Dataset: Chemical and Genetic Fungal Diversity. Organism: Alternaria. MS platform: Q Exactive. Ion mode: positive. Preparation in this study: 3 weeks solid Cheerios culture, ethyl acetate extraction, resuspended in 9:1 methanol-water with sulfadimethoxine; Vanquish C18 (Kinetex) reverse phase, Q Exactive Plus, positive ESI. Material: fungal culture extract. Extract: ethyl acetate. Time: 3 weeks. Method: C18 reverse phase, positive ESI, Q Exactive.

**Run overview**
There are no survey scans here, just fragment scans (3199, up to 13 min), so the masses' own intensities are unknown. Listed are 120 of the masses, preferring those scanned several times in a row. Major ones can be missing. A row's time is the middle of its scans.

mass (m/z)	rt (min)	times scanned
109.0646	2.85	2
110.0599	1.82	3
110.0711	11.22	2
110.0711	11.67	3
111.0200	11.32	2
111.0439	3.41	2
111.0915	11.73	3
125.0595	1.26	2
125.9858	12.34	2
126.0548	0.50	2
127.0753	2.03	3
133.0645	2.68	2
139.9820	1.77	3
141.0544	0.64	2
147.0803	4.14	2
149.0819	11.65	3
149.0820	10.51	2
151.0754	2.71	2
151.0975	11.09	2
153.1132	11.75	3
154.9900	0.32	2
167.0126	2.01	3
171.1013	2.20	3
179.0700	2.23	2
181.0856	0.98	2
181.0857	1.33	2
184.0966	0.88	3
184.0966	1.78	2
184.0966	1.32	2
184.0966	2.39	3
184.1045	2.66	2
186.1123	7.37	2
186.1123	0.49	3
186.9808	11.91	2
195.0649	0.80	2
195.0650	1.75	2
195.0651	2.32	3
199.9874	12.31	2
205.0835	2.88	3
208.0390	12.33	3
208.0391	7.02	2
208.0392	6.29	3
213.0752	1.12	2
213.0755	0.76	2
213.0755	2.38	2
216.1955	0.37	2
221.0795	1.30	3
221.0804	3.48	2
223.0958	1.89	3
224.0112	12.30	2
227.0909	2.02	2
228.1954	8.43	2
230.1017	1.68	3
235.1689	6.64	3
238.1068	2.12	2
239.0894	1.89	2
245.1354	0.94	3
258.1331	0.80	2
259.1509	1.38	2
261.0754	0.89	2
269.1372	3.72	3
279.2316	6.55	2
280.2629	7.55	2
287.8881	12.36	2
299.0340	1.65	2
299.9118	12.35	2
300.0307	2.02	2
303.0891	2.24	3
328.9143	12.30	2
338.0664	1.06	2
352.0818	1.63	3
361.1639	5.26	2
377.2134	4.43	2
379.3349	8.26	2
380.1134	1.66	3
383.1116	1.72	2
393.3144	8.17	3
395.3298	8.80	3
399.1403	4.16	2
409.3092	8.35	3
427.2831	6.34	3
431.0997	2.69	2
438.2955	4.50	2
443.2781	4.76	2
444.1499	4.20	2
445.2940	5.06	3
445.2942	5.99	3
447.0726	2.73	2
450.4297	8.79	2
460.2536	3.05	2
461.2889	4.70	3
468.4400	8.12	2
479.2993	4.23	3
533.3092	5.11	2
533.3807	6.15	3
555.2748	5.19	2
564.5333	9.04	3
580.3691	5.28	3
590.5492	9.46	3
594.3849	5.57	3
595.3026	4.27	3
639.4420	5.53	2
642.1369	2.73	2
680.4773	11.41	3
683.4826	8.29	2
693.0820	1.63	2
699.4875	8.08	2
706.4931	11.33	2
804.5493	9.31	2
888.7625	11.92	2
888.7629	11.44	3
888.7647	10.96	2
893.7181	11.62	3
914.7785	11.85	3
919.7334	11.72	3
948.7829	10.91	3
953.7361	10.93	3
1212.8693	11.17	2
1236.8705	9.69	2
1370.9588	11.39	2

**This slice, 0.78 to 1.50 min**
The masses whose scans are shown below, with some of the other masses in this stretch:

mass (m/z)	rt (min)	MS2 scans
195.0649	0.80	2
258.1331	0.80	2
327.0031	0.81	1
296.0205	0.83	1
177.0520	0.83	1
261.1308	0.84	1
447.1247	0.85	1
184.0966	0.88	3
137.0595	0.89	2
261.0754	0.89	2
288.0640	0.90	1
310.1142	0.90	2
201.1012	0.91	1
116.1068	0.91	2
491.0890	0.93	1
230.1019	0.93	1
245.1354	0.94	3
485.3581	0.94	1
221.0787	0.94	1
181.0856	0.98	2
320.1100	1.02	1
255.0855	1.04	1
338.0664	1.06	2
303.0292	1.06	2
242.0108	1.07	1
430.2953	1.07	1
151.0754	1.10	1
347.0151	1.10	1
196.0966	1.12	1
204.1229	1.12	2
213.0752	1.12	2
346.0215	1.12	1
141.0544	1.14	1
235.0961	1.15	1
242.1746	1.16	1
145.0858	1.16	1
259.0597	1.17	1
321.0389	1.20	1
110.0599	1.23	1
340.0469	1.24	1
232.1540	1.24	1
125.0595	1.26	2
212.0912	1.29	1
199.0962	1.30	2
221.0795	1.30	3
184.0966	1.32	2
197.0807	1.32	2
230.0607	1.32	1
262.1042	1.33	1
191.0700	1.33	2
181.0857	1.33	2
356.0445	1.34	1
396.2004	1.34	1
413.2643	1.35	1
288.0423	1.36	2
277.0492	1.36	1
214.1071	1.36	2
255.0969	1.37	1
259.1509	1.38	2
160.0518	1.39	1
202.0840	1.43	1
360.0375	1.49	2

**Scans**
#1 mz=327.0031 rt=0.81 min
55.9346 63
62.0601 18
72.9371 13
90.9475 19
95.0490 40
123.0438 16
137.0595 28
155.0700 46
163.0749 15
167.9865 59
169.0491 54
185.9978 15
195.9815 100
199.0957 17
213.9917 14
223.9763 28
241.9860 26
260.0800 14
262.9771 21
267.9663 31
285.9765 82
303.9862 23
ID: Likely inorganic or metal-containing ion. Estimated probability 0.80.

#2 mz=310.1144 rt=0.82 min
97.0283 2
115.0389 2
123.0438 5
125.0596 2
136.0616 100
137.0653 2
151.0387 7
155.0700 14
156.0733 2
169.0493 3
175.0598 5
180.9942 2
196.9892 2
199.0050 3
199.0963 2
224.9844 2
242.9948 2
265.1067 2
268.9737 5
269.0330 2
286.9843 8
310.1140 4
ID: Likely formula C12H15N5O5 ([M+H]+, ion C12H16N5O5+). Estimated probability 0.95. Likely class: Purine nucleosides.
Possible structures for C12H15N5O5 [M+H]+ (probability):
  CC(=O)OCC1OC(n2cnc3c(N)ncnc32)C(O)C1O 0.24
  CC(=O)OC1C(O)C(CO)OC1n1cnc2c(N)ncnc21 0.08
  CC(=O)OC1C(CO)OC(n2cnc3c(N)ncnc32)C1O 0.06
  something else 0.62

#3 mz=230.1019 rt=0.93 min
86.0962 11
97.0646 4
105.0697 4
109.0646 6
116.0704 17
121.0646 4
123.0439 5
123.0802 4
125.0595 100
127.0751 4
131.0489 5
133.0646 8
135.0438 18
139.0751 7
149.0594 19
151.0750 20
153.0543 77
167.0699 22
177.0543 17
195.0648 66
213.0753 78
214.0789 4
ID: Ion formula C10H16NO5+; adduct and structure open. Estimated probability 1.00.

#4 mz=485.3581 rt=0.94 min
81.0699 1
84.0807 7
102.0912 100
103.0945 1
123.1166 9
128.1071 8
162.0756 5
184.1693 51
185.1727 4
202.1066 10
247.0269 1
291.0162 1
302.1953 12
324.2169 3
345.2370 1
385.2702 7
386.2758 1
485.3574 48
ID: Likely formula C26H48N2O6 ([M+H]+, ion C26H49N2O6+). Estimated probability 0.98.
Possible structures for C26H48N2O6 [M+H]+ (probability):
  CC1(C)CC(OC(=O)CCC(=O)OC2CC(C)(C)N(CCO)C(C)(C)C2)CC(C)(C)N1CCO 0.49
  CCON1C(C)(C)CC(OC(=O)CCC(=O)OC2CC(C)(C)N(OCC)C(C)(C)C2)CC1(C)C 0.05
  something else 0.46

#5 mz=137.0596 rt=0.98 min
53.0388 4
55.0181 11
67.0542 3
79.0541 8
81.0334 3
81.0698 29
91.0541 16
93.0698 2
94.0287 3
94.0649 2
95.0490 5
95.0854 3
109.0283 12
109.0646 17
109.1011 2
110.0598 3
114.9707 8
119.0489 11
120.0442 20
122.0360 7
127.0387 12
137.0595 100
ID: Ion formula C8H9O2+; adduct and structure open. Estimated probability 1.00.
Possible structures for C8H10O3 [M+H-H2O]+ (probability):
  Hydroxytyrosol, OCCc1ccc(O)c(O)c1 0.12
  something else 0.88

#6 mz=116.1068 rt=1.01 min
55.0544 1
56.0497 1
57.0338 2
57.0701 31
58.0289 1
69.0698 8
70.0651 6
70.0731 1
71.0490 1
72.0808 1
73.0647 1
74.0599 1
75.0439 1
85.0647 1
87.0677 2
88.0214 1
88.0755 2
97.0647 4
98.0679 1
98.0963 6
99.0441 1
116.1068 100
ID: Ion formula C6H14NO+; adduct and structure open. Estimated probability 1.00.

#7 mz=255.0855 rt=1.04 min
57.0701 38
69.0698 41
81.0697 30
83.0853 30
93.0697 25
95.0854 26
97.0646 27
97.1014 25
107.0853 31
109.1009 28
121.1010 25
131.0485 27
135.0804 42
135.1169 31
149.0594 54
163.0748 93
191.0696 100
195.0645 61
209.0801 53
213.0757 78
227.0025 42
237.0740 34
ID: Likely formula C12H14O6 ([M+H]+, ion C12H15O6+). Estimated probability 0.95.

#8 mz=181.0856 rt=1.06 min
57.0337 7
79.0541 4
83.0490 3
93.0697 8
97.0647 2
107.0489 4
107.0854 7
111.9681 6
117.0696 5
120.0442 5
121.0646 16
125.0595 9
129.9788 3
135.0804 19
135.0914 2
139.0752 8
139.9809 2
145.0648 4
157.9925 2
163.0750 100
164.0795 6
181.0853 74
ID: Ion formula C10H13O3+; adduct and structure open. Estimated probability 1.00.

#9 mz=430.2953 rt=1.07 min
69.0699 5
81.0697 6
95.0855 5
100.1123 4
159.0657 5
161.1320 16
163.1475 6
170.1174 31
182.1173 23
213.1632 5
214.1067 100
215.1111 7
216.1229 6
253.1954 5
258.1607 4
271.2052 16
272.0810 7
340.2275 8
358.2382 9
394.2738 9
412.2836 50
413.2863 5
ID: Level 3: C26H39NO4 | [M+H]+ | CCC(C)c1c(O)c(C(=O)C2C3C(C)CC(C)CC3C=CC2C2(C)OC2C)c(O)n1C or isomer

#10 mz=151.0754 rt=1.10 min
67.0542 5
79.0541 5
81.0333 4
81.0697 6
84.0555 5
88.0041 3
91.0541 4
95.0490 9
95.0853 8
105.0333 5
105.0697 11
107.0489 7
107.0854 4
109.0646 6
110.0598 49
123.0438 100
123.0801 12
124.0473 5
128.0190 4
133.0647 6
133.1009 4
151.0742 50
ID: Ion formula C9H11O2+; adduct and structure open. Estimated probability 0.94.

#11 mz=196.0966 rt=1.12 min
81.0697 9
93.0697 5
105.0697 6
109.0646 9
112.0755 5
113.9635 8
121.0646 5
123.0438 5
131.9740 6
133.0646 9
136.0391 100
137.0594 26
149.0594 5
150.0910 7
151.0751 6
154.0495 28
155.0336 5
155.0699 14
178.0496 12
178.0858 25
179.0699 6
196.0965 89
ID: Ion formula C10H14NO3+; adduct and structure open. Estimated probability 0.99.

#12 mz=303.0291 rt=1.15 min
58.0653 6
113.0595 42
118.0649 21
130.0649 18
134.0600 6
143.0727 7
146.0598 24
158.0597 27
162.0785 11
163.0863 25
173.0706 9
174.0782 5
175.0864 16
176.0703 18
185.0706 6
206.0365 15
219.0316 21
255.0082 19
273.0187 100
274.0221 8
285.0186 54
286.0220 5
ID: Likely formula C12H12Cl2N2O3 ([M+H]+, ion C12H13Cl2N2O3+). Estimated probability 0.92.

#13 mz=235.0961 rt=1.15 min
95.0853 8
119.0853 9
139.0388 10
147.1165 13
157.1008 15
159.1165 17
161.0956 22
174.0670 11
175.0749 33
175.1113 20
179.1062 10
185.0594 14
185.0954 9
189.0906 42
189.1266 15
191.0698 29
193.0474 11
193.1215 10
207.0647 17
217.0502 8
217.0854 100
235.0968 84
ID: Likely formula C13H14O4 ([M+H]+, ion C13H15O4+). Estimated probability 0.81.

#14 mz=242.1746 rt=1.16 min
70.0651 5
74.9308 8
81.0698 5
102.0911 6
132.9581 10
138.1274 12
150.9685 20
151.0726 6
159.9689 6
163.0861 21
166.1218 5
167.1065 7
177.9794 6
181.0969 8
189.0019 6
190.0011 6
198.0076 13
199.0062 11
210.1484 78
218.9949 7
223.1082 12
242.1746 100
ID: Likely formula C13H23NO3 ([M+H]+, ion C13H24NO3+).

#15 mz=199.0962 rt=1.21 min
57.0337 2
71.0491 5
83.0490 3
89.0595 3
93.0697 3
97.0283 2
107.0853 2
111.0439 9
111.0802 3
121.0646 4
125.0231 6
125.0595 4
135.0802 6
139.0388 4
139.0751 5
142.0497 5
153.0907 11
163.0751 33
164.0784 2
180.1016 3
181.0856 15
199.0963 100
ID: Likely formula C10H14O4 ([M+H]+, ion C10H15O4+). Estimated probability 0.93.

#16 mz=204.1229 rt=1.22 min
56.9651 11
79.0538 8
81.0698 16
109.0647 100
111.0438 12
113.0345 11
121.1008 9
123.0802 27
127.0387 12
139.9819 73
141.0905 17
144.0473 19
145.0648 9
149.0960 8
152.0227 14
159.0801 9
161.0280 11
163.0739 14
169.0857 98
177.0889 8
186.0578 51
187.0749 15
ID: Likely formula C9H14O4 ([M+NH4]+, ion C9H18NO4+). Estimated probability 0.94.
Possible structures for C9H14O4 [M+NH4]+ (probability):
  1,1-Cyclopentanediacetic acid, O=C(O)CC1(CC(=O)O)CCCC1 0.13
  something else 0.87

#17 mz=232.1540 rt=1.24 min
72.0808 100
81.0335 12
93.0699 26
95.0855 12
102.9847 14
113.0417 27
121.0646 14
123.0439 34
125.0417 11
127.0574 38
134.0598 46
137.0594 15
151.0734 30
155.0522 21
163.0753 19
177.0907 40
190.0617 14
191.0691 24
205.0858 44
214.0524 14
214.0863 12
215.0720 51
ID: Ion formula probably C11H22NO4+.

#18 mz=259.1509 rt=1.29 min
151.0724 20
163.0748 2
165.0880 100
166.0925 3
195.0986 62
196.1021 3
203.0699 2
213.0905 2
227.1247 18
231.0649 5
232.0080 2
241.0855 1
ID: Likely formula C9H18N6O3 ([M+H]+, ion C9H19N6O3+). Estimated probability 0.97.
Possible structures for C9H18N6O3 [M+H]+ (probability):
  COCNc1nc(NCOC)nc(NCOC)n1 0.45
  COCNc1nc(N)nc(N(COC)COC)n1 0.24
  something else 0.31

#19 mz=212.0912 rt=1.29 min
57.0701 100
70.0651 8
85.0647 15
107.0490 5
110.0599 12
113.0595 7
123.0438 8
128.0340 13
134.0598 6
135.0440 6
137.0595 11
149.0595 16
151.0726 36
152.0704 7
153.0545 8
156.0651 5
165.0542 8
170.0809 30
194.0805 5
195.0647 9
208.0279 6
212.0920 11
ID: Ion formula C10H14NO4+; adduct and structure open. Estimated probability 1.00.

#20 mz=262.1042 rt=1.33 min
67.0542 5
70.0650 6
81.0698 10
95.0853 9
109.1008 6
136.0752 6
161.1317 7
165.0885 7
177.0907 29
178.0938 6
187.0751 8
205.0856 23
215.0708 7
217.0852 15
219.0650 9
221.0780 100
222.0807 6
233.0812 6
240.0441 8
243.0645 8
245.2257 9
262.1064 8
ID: Ion formula C12H17NNaO4+; adduct and structure open. Another ion of the same compound would help confirm this. Estimated probability 0.97.

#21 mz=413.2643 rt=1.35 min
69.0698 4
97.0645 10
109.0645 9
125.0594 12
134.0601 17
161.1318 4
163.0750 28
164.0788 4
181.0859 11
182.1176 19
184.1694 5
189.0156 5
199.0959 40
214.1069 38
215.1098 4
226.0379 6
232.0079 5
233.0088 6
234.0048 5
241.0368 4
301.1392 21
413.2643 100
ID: Ion formula C24H38NaO4+; adduct and structure open. This scan alone may not settle the call.

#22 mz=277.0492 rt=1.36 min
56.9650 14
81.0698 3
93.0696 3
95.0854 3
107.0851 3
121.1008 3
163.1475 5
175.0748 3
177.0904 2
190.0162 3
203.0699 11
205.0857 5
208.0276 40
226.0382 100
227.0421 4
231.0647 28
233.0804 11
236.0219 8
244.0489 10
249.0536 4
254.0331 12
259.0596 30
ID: Likely metal adduct ion. Estimated probability 0.66.

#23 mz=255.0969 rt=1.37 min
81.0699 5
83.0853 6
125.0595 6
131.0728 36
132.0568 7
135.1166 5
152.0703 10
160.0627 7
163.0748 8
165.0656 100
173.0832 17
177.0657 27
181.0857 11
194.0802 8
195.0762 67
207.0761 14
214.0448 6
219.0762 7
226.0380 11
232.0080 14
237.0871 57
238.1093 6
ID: Ion formula C11H15N2O5+; adduct and structure open. Estimated probability 1.00. Likely class: Benzene and substituted derivatives.

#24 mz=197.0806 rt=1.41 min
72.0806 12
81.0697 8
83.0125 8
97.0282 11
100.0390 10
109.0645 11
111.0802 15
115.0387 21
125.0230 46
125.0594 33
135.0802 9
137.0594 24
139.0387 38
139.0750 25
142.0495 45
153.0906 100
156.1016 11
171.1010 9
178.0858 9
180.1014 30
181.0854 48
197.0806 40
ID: Ion formula C10H13O4+; adduct and structure open. Estimated probability 0.99.

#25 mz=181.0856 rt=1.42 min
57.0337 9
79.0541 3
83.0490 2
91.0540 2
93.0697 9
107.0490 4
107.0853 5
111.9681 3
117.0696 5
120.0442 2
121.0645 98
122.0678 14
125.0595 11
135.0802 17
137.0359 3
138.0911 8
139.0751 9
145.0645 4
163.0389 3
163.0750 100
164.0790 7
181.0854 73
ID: Ion formula C10H13O3+; adduct and structure open. Estimated probability 1.00.

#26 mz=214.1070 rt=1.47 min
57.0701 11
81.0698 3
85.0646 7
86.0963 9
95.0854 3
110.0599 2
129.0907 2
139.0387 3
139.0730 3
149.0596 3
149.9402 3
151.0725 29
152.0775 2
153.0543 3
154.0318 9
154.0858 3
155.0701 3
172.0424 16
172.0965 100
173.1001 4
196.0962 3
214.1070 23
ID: Ion formula C10H16NO4+; adduct and structure open. Estimated probability 1.00.

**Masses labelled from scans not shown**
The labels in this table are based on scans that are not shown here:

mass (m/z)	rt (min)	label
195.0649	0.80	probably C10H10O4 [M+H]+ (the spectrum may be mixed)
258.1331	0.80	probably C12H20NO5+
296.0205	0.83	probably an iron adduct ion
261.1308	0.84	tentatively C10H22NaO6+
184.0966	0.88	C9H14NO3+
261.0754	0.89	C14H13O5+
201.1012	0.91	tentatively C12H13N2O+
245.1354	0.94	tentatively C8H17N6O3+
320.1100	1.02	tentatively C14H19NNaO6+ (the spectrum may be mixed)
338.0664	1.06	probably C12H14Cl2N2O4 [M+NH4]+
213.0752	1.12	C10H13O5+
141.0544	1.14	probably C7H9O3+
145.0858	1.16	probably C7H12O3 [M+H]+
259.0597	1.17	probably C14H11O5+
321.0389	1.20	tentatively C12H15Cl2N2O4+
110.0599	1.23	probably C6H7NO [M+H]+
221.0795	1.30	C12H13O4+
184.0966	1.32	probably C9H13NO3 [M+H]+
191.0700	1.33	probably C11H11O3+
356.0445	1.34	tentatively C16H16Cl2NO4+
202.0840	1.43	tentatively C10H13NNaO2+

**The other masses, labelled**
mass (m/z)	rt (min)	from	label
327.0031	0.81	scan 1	probably an inorganic or metal-containing ion
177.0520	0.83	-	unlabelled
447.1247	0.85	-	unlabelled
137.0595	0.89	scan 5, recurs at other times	C8H9O2+ (perhaps background, or a peak's tail)
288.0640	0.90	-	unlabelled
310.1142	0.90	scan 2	probably C12H15N5O5 [M+H]+
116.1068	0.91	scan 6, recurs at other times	C6H14NO+ (perhaps background, or a peak's tail)
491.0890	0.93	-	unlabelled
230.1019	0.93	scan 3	C10H16NO5+
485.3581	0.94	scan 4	probably C26H48N2O6 [M+H]+
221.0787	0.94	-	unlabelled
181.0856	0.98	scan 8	C10H13O3+
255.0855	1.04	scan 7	probably C12H14O6 [M+H]+
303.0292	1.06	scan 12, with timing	probably [M+H-H2O]+ of the molecule that gives 338.0664 (C12H14Cl2N2O4)
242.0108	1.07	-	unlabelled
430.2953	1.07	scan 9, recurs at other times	tentatively CCC(C)c1c(O)c(C(=O)C2C3C(C)CC(C)CC3C=CC2C2(C)OC2C)c(O)n1C or an isomer, C26H39NO4 [M+H]+ (perhaps background, or a peak's tail)
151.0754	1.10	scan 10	C9H11O2+
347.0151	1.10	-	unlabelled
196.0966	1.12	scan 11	C10H14NO3+
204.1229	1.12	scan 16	probably C9H14O4 [M+NH4]+
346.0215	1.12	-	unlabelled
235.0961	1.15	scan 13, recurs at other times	probably C13H14O4 [M+H]+ (perhaps background, or a peak's tail)
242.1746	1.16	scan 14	probably C13H23NO3 [M+H]+
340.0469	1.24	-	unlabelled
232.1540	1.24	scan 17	tentatively C11H22NO4+
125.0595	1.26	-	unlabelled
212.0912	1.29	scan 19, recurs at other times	C10H14NO4+ (perhaps background, or a peak's tail)
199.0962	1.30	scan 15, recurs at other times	probably C10H14O4 [M+H]+ (perhaps background, or a peak's tail)
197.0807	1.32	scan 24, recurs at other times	C10H13O4+ (perhaps background, or a peak's tail)
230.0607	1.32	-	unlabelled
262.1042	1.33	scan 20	probably C12H17NNaO4+
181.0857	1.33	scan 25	C10H13O3+
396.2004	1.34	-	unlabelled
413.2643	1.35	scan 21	probably C24H38NaO4+
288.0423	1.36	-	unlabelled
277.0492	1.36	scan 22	probably a metal adduct ion
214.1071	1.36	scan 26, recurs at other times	C10H16NO4+ (perhaps background, or a peak's tail)
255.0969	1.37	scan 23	C11H15N2O5+
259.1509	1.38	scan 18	probably C9H18N6O3 [M+H]+
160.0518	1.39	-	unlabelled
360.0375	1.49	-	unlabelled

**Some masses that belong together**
- At 1.06 min, 2 masses probably come from one molecule, C12H14Cl2N2O4: 338.0664 [M+NH4]+ and 303.0292 [M+H-H2O]+.